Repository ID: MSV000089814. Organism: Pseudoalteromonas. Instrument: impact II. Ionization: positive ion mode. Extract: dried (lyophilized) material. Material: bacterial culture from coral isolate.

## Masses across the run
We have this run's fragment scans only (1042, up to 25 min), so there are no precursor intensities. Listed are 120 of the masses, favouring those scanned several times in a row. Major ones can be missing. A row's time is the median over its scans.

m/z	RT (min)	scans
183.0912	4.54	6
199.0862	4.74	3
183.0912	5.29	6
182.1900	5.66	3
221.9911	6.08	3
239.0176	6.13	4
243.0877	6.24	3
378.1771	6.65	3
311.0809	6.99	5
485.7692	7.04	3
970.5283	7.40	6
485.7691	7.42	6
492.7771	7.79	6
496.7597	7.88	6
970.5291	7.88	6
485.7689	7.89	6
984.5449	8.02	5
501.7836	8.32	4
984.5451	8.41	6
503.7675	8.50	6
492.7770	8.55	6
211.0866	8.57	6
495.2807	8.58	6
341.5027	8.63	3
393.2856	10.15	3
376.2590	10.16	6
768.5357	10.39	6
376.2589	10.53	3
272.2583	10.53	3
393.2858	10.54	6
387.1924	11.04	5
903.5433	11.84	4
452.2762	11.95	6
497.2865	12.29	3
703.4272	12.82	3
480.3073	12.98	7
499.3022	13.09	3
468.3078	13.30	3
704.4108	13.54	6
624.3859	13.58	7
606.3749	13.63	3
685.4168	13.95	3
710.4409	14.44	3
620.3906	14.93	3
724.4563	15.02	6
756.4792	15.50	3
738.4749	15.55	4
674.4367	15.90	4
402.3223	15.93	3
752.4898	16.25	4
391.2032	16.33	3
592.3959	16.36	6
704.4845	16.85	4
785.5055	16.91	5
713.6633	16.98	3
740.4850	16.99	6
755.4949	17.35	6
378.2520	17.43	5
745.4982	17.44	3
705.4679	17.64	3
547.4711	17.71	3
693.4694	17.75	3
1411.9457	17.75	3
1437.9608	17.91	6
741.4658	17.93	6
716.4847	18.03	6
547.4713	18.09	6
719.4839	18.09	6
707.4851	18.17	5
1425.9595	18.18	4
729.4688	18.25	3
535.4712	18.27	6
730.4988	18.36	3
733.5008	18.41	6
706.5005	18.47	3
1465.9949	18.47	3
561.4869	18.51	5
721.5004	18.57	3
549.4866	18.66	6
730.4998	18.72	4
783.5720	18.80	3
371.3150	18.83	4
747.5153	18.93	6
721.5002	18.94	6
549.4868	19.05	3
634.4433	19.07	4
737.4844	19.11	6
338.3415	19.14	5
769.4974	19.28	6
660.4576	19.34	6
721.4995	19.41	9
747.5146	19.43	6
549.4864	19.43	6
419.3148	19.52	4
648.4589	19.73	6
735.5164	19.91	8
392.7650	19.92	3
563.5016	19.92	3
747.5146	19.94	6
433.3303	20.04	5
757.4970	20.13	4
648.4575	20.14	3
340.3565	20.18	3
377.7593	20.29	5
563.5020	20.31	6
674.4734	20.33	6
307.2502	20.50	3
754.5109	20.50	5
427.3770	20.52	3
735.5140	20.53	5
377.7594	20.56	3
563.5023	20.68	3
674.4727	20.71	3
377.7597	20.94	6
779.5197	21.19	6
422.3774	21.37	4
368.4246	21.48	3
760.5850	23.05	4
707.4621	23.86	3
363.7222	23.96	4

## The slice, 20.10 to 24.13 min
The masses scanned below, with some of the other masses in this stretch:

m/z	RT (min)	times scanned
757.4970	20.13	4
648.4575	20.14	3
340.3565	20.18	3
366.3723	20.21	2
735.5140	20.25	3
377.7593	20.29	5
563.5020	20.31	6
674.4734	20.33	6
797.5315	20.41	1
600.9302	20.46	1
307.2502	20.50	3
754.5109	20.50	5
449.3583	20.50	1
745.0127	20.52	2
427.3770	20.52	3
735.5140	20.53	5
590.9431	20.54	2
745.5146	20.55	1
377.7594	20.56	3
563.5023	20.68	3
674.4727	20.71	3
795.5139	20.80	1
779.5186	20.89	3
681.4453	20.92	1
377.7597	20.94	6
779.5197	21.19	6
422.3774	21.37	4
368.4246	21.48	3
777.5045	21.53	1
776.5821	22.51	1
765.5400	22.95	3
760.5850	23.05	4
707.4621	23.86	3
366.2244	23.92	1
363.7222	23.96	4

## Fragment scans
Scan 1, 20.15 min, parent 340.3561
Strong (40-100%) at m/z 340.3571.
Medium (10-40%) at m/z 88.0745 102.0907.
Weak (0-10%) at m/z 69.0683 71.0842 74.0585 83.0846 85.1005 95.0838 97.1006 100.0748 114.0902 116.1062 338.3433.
Tentatively Docosanamide, CCCCCCCCCCCCCCCCCCCCCC(N)=O or a related isomer (C22H45NO, [M+H]+). (p = 0.69). Class: Fatty Acyls.
Peak formulas, by exact mass:
83.0846: C6H11+
85.1005: C6H13+
88.0745: C4H10NO+
97.1006: C7H13+
100.0748: C5H10NO+
102.0907: C5H12NO+
114.0902: C6H12NO+
116.1062: C6H14NO+
340.3571: C22H46NO+ precursor

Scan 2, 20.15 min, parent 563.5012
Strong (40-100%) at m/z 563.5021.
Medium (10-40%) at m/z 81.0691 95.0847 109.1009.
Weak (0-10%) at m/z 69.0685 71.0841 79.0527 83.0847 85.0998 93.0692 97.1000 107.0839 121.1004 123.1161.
Best ion formula, uncertain: C36H67O4+. (p = 0.63).
Peak formulas, by exact mass:
81.0691: C6H9+
83.0847: C6H11+
85.0998: C6H13+
93.0692: C7H9+
95.0847: C7H11+
97.1000: C7H13+
109.1009: C8H13+
123.1161: C9H15+
563.5021: C36H67O4+ precursor

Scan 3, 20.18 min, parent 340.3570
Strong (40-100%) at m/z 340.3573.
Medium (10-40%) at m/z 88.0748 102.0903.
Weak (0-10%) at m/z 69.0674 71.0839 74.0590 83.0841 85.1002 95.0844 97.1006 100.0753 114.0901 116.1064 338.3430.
Tentatively Docosanamide, CCCCCCCCCCCCCCCCCCCCCC(N)=O or a related isomer (C22H45NO, [M+H]+). (p = 0.69). Class: Fatty Acyls.
Peak formulas, by exact mass:
74.0590: C3H8NO+
85.1002: C6H13+
88.0748: C4H10NO+
95.0844: C7H11+
97.1006: C7H13+
100.0753: C5H10NO+
102.0903: C5H12NO+
114.0901: C6H12NO+
116.1064: C6H14NO+
340.3573: C22H46NO+ precursor

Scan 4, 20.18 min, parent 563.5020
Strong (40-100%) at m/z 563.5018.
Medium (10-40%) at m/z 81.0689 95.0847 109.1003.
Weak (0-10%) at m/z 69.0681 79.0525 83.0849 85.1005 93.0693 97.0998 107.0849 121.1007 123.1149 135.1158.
Best ion formula, uncertain: C36H67O4+. (p = 0.63).
Peak formulas, by exact mass:
81.0689: C6H9+
83.0849: C6H11+
85.1005: C6H13+
93.0693: C7H9+
95.0847: C7H11+
97.0998: C7H13+
107.0849: C8H11+
109.1003: C8H13+
135.1158: C10H15+
563.5018: C36H67O4+ precursor

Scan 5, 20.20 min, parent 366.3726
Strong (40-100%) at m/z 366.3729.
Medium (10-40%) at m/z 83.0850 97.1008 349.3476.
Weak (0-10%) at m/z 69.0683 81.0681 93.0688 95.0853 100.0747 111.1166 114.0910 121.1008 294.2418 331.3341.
Ion formula C24H48NO+; adduct and structure open. (p = 1.00).
Peak formulas, by exact mass:
83.0850: C6H11+
93.0688: C7H9+
95.0853: C7H11+
97.1008: C7H13+
100.0747: C5H10NO+
111.1166: C8H15+
114.0910: C6H12NO+
331.3341: C24H43+ (H2O + NH3 lost)
366.3729: C24H48NO+ precursor

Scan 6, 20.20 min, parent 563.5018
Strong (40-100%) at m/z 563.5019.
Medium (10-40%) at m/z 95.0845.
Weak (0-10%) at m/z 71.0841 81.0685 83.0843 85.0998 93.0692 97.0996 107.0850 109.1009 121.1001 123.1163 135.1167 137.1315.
Ion C36H67O4+, likely [M+H-H2O]+ of C36H68O5; structure open. (p = 0.90).
Peak formulas, by exact mass:
81.0685: C6H9+
83.0843: C6H11+
85.0998: C6H13+
93.0692: C7H9+
95.0845: C7H11+
107.0850: C8H11+
109.1009: C8H13+
123.1163: C9H15+
135.1167: C10H15+
137.1315: C10H17+
563.5019: C36H67O4+ precursor

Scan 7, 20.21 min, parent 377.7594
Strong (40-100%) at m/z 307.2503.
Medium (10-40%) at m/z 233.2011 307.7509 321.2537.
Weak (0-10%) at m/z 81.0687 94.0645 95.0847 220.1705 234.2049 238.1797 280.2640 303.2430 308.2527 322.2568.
Low-mass fragments fit 95.0847 C7H11+, 94.0645 C6H8N+, 81.0687 C6H9+.

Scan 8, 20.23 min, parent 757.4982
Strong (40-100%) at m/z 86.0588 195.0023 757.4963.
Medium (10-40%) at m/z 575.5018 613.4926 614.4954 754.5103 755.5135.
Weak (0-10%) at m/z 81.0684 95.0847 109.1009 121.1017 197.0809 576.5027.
Ion C39H75NaO10P+, likely [M+Na]+ of C39H75O10P; structure open. (p = 0.91). Class: Glycerophospholipids.
Peak formulas, by exact mass:
95.0847: C7H11+
109.1009: C8H13+
195.0023: C3H9NaO6P+
197.0809: C10H13O4+
575.5018: C37H67O4+
757.4963: C39H75NaO10P+ precursor

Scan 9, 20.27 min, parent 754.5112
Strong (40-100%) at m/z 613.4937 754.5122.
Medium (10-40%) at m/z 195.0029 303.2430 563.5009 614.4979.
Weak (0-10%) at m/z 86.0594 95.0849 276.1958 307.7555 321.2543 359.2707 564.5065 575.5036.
Low-mass fragments fit 95.0849 C7H11+, 86.0594 C4H8NO+.

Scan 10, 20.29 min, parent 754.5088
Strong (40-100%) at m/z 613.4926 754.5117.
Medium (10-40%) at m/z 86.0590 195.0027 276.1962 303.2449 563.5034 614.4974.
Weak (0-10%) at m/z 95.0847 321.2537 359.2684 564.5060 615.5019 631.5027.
Low-mass fragments fit 95.0847 C7H11+, 86.0590 C4H8NO+.

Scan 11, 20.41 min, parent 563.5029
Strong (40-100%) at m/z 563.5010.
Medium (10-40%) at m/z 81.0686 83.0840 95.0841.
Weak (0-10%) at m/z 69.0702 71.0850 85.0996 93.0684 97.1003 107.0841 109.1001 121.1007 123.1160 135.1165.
Ion C36H67O4+, likely [M+H-H2O]+ of C36H68O5; structure open. (p = 0.87). Class: Glycerolipids. This scan alone may not settle the call.
Peak formulas, by exact mass:
69.0702: C5H9+
71.0850: C5H11+
81.0686: C6H9+
95.0841: C7H11+
97.1003: C7H13+
107.0841: C8H11+
109.1001: C8H13+
123.1160: C9H15+
135.1165: C10H15+
563.5010: C36H67O4+ precursor

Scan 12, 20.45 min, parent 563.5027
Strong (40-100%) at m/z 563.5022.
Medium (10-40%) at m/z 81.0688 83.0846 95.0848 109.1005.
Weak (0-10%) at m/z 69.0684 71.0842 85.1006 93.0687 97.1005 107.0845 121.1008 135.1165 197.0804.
Best ion formula, uncertain: C36H67O4+. (p = 0.63).
Peak formulas, by exact mass:
81.0688: C6H9+
83.0846: C6H11+
85.1006: C6H13+
93.0687: C7H9+
95.0848: C7H11+
97.1005: C7H13+
107.0845: C8H11+
109.1005: C8H13+
135.1165: C10H15+
197.0804: C10H13O4+
563.5022: C36H67O4+ precursor

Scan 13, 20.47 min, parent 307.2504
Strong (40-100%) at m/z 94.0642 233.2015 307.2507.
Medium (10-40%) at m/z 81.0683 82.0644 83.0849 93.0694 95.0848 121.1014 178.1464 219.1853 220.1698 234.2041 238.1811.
Low-mass fragments fit 95.0848 C7H11+, 94.0642 C6H8N+, 93.0694 C7H9+, 83.0849 C6H11+, 82.0644 C5H8N+.

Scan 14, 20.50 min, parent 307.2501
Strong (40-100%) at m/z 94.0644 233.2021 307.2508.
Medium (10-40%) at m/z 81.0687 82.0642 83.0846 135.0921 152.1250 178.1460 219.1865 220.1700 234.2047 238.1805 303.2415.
Low-mass fragments fit 94.0644 C6H8N+, 83.0846 C6H11+, 82.0642 C5H8N+, 81.0687 C6H9+.

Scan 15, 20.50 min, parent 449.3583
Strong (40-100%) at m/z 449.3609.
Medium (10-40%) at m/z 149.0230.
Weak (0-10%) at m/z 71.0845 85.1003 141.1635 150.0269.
Best ion formula, uncertain: C26H50NaO4+.

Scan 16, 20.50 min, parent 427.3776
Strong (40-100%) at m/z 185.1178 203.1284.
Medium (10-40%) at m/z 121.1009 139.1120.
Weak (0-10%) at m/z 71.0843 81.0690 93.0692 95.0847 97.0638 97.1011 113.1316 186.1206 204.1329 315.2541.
Low-mass fragments fit 97.1011 C7H13+, 93.0692 C7H9+, 81.0690 C6H9+, 71.0843 C5H11+.

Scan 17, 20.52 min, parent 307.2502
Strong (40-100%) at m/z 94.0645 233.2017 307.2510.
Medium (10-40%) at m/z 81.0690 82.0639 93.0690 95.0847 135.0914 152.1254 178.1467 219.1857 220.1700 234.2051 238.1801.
Low-mass fragments fit 135.0914 C8H11N2+, 95.0847 C7H11+, 94.0645 C6H8N+, 93.0690 C7H9+, 82.0639 C5H8N+, 81.0690 C6H9+.

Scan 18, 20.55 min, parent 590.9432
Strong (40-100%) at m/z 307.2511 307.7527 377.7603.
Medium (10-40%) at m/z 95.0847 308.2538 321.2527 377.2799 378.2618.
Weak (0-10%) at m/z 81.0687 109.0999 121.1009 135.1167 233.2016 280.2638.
Low-mass fragments fit 135.1167 C10H15+, 109.0999 C8H13+, 95.0847 C7H11+, 81.0687 C6H9+.

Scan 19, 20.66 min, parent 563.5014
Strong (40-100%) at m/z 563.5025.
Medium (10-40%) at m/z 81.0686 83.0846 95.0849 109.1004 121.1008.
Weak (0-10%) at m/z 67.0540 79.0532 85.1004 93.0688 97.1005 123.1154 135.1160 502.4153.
Best ion formula, uncertain: C36H67O4+. (p = 0.63).
Peak formulas, by exact mass:
67.0540: C5H7+
79.0532: C6H7+
81.0686: C6H9+
83.0846: C6H11+
85.1004: C6H13+
93.0688: C7H9+
95.0849: C7H11+
97.1005: C7H13+
109.1004: C8H13+
123.1154: C9H15+
135.1160: C10H15+
563.5025: C36H67O4+ precursor

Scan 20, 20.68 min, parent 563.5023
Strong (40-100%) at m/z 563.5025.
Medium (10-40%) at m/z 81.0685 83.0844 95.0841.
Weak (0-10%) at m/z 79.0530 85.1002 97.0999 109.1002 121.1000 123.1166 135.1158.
Best ion formula, uncertain: C36H67O4+. (p = 0.63).
Peak formulas, by exact mass:
79.0530: C6H7+
81.0685: C6H9+
83.0844: C6H11+
85.1002: C6H13+
97.0999: C7H13+
109.1002: C8H13+
123.1166: C9H15+
135.1158: C10H15+
563.5025: C36H67O4+ precursor

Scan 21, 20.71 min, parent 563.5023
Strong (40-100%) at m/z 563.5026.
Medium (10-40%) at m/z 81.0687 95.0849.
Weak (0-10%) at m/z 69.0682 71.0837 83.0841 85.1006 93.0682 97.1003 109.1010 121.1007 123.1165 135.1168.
Best ion formula, uncertain: C36H67O4+. (p = 0.63).
Peak formulas, by exact mass:
81.0687: C6H9+
83.0841: C6H11+
85.1006: C6H13+
95.0849: C7H11+
97.1003: C7H13+
109.1010: C8H13+
123.1165: C9H15+
135.1168: C10H15+
563.5026: C36H67O4+ precursor

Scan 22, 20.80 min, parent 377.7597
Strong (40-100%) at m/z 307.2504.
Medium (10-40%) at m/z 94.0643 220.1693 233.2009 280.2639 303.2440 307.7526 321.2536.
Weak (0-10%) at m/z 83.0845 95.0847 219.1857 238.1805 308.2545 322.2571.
Low-mass fragments fit 95.0847 C7H11+, 94.0643 C6H8N+, 83.0845 C6H11+.

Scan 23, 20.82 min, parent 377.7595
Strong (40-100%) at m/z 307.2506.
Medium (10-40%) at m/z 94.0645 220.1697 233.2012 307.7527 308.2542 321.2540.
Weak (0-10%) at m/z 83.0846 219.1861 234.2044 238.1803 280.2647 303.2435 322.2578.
Low-mass fragments fit 94.0645 C6H8N+, 83.0846 C6H11+.

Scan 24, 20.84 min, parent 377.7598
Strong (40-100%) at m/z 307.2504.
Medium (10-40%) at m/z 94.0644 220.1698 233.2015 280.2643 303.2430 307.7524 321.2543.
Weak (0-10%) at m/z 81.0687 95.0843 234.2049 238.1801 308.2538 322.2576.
Low-mass fragments fit 95.0843 C7H11+, 94.0644 C6H8N+, 81.0687 C6H9+.

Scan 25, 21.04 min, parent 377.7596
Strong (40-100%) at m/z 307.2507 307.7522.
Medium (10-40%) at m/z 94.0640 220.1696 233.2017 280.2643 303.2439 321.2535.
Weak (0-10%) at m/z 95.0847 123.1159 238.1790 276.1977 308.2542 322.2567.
Low-mass fragments fit 123.1159 C9H15+, 95.0847 C7H11+, 94.0640 C6H8N+.

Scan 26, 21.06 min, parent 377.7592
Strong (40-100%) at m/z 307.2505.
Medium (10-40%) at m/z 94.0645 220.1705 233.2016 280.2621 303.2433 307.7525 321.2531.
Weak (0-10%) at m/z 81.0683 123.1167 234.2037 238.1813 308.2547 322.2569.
Low-mass fragments fit 123.1167 C9H15+, 94.0645 C6H8N+.

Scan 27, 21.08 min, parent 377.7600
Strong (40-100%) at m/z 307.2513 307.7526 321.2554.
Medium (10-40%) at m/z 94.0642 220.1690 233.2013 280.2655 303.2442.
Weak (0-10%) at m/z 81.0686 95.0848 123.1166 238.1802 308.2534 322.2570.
Low-mass fragments fit 123.1166 C9H15+, 95.0848 C7H11+, 94.0642 C6H8N+.

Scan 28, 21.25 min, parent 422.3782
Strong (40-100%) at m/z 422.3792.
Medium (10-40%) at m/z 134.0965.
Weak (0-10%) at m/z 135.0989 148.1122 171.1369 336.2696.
Candidate ion formulas, none certain: C30H48N+, score 0.57. The first would be C30H47N as [M+H]+. Assuming C30H48N+: fragment formulas: 148.1122 C10H14N+, 134.0965 C9H12N+.

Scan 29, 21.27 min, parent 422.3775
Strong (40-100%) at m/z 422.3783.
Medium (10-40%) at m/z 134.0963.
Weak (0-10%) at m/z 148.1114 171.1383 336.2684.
Ion C30H48N+, likely [M+H]+ of C30H47N; structure open. (p = 0.71). Class: Benzene and substituted derivatives.
Peak formulas, by exact mass:
134.0963: C9H12N+
148.1114: C10H14N+
336.2684: C24H34N+ (C6H14 lost)
422.3783: C30H48N+ precursor

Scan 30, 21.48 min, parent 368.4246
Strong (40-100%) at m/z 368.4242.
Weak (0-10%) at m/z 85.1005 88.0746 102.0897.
Best ion formula, uncertain: C25H54N+.

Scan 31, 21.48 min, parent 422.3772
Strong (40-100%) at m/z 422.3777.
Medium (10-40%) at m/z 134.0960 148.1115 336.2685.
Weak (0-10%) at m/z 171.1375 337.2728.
Ion C30H48N+, likely [M+H]+ of C30H47N; structure open. (p = 0.72). Class: Benzene and substituted derivatives.
Peak formulas, by exact mass:
134.0960: C9H12N+
148.1115: C10H14N+
336.2685: C24H34N+ (C6H14 lost)
422.3777: C30H48N+ precursor

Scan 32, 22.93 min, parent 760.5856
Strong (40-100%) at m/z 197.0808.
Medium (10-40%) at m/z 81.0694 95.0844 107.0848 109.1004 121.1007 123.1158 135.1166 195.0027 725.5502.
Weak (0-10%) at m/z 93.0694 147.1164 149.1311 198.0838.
Low-mass fragments fit 149.1311 C11H17+, 147.1164 C11H15+, 135.1166 C10H15+, 123.1158 C9H15+, 109.1004 C8H13+, 107.0848 C8H11+, 95.0844 C7H11+, 93.0694 C7H9+, 81.0694 C6H9+.

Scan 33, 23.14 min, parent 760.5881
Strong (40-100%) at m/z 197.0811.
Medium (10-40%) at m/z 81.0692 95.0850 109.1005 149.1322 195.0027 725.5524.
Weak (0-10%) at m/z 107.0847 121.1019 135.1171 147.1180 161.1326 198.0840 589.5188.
Low-mass fragments fit 161.1326 C12H17+, 149.1322 C11H17+, 135.1171 C10H15+, 109.1005 C8H13+, 107.0847 C8H11+, 95.0850 C7H11+, 81.0692 C6H9+.

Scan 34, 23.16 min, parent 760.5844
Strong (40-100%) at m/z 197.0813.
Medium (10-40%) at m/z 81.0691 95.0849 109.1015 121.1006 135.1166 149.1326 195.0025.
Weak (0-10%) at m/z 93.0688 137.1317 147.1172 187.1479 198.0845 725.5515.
Low-mass fragments fit 149.1326 C11H17+, 137.1317 C10H17+, 135.1166 C10H15+, 109.1015 C8H13+, 95.0849 C7H11+, 93.0688 C7H9+, 81.0691 C6H9+.

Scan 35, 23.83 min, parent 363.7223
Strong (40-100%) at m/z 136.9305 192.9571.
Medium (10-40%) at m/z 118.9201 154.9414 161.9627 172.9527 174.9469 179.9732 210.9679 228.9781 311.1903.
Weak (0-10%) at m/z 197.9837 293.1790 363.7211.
Likely inorganic or metal-containing ion. (p = 0.80)

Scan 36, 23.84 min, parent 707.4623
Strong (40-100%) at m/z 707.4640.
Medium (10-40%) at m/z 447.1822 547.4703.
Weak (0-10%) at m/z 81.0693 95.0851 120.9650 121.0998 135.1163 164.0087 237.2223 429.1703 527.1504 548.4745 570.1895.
Low-mass fragments fit 135.1163 C10H15+, 95.0851 C7H11+, 81.0693 C6H9+.

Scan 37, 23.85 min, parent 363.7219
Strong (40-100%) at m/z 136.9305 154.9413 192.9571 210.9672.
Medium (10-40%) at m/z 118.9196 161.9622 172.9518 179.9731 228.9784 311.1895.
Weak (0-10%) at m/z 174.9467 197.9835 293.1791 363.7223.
Likely inorganic or metal-containing ion. (p = 0.80)

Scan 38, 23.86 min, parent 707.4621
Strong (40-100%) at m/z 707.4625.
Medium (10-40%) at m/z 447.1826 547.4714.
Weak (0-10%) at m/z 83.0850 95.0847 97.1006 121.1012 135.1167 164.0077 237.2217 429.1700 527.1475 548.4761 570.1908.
Best ion formula, uncertain: C38H69NaO8P+. Another ion of the same compound would help confirm this. (p = 0.70).
Peak formulas, by exact mass:
83.0850: C6H11+
95.0847: C7H11+
97.1006: C7H13+
135.1167: C10H15+
164.0077: C6H5NaO4+•
547.4714: C35H63O4+
707.4625: C38H69NaO8P+ precursor

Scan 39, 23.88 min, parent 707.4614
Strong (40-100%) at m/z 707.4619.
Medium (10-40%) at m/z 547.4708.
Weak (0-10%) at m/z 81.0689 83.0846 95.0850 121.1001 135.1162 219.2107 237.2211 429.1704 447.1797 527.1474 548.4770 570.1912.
Best ion formula, uncertain: C38H69NaO8P+. Another ion of the same compound would help confirm this. (p = 0.71).
Peak formulas, by exact mass:
81.0689: C6H9+
83.0846: C6H11+
95.0850: C7H11+
135.1162: C10H15+
219.2107: C16H27+
237.2211: C16H29O+
547.4708: C35H63O4+
707.4619: C38H69NaO8P+ precursor

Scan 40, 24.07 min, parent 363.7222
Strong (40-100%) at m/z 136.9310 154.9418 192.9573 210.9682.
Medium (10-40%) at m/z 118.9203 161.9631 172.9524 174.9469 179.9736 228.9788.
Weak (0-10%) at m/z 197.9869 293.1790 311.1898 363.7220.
Likely inorganic or metal-containing ion. (p = 0.80)

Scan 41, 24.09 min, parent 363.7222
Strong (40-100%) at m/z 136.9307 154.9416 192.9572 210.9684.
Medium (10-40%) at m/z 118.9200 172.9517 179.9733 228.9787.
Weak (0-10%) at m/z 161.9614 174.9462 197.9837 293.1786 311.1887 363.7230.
Likely inorganic or metal-containing ion. (p = 0.80)

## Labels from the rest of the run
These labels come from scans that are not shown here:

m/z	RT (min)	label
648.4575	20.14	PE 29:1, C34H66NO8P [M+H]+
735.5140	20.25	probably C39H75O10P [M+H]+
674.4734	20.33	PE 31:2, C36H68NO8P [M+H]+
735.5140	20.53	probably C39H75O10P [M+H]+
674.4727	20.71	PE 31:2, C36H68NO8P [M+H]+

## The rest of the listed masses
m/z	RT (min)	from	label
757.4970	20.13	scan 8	probably C39H75O10P [M+Na]+
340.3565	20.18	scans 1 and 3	tentatively Docosanamide or an isomer, C22H45NO [M+H]+, usually a lab contaminant
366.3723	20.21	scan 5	C24H48NO+
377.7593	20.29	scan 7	not assigned
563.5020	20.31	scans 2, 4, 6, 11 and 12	probably C36H68O5 [M+H-H2O]+
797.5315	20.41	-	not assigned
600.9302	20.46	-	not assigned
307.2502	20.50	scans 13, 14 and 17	not assigned
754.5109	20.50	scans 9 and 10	not assigned
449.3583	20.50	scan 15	tentatively C26H50NaO4+
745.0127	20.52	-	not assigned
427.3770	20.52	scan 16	not assigned
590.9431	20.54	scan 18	not assigned
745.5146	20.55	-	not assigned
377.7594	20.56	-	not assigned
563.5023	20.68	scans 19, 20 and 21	tentatively C36H67O4+
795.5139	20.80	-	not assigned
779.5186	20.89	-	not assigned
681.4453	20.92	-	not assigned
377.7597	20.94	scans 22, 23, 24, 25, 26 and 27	not assigned
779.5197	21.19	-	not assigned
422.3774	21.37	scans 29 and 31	probably C30H47N [M+H]+
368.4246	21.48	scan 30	tentatively C25H54N+
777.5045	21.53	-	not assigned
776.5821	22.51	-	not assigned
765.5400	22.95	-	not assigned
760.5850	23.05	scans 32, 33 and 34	not assigned
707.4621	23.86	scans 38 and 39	tentatively C38H69NaO8P+
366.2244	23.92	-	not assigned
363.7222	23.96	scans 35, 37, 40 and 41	probably an inorganic or metal-containing ion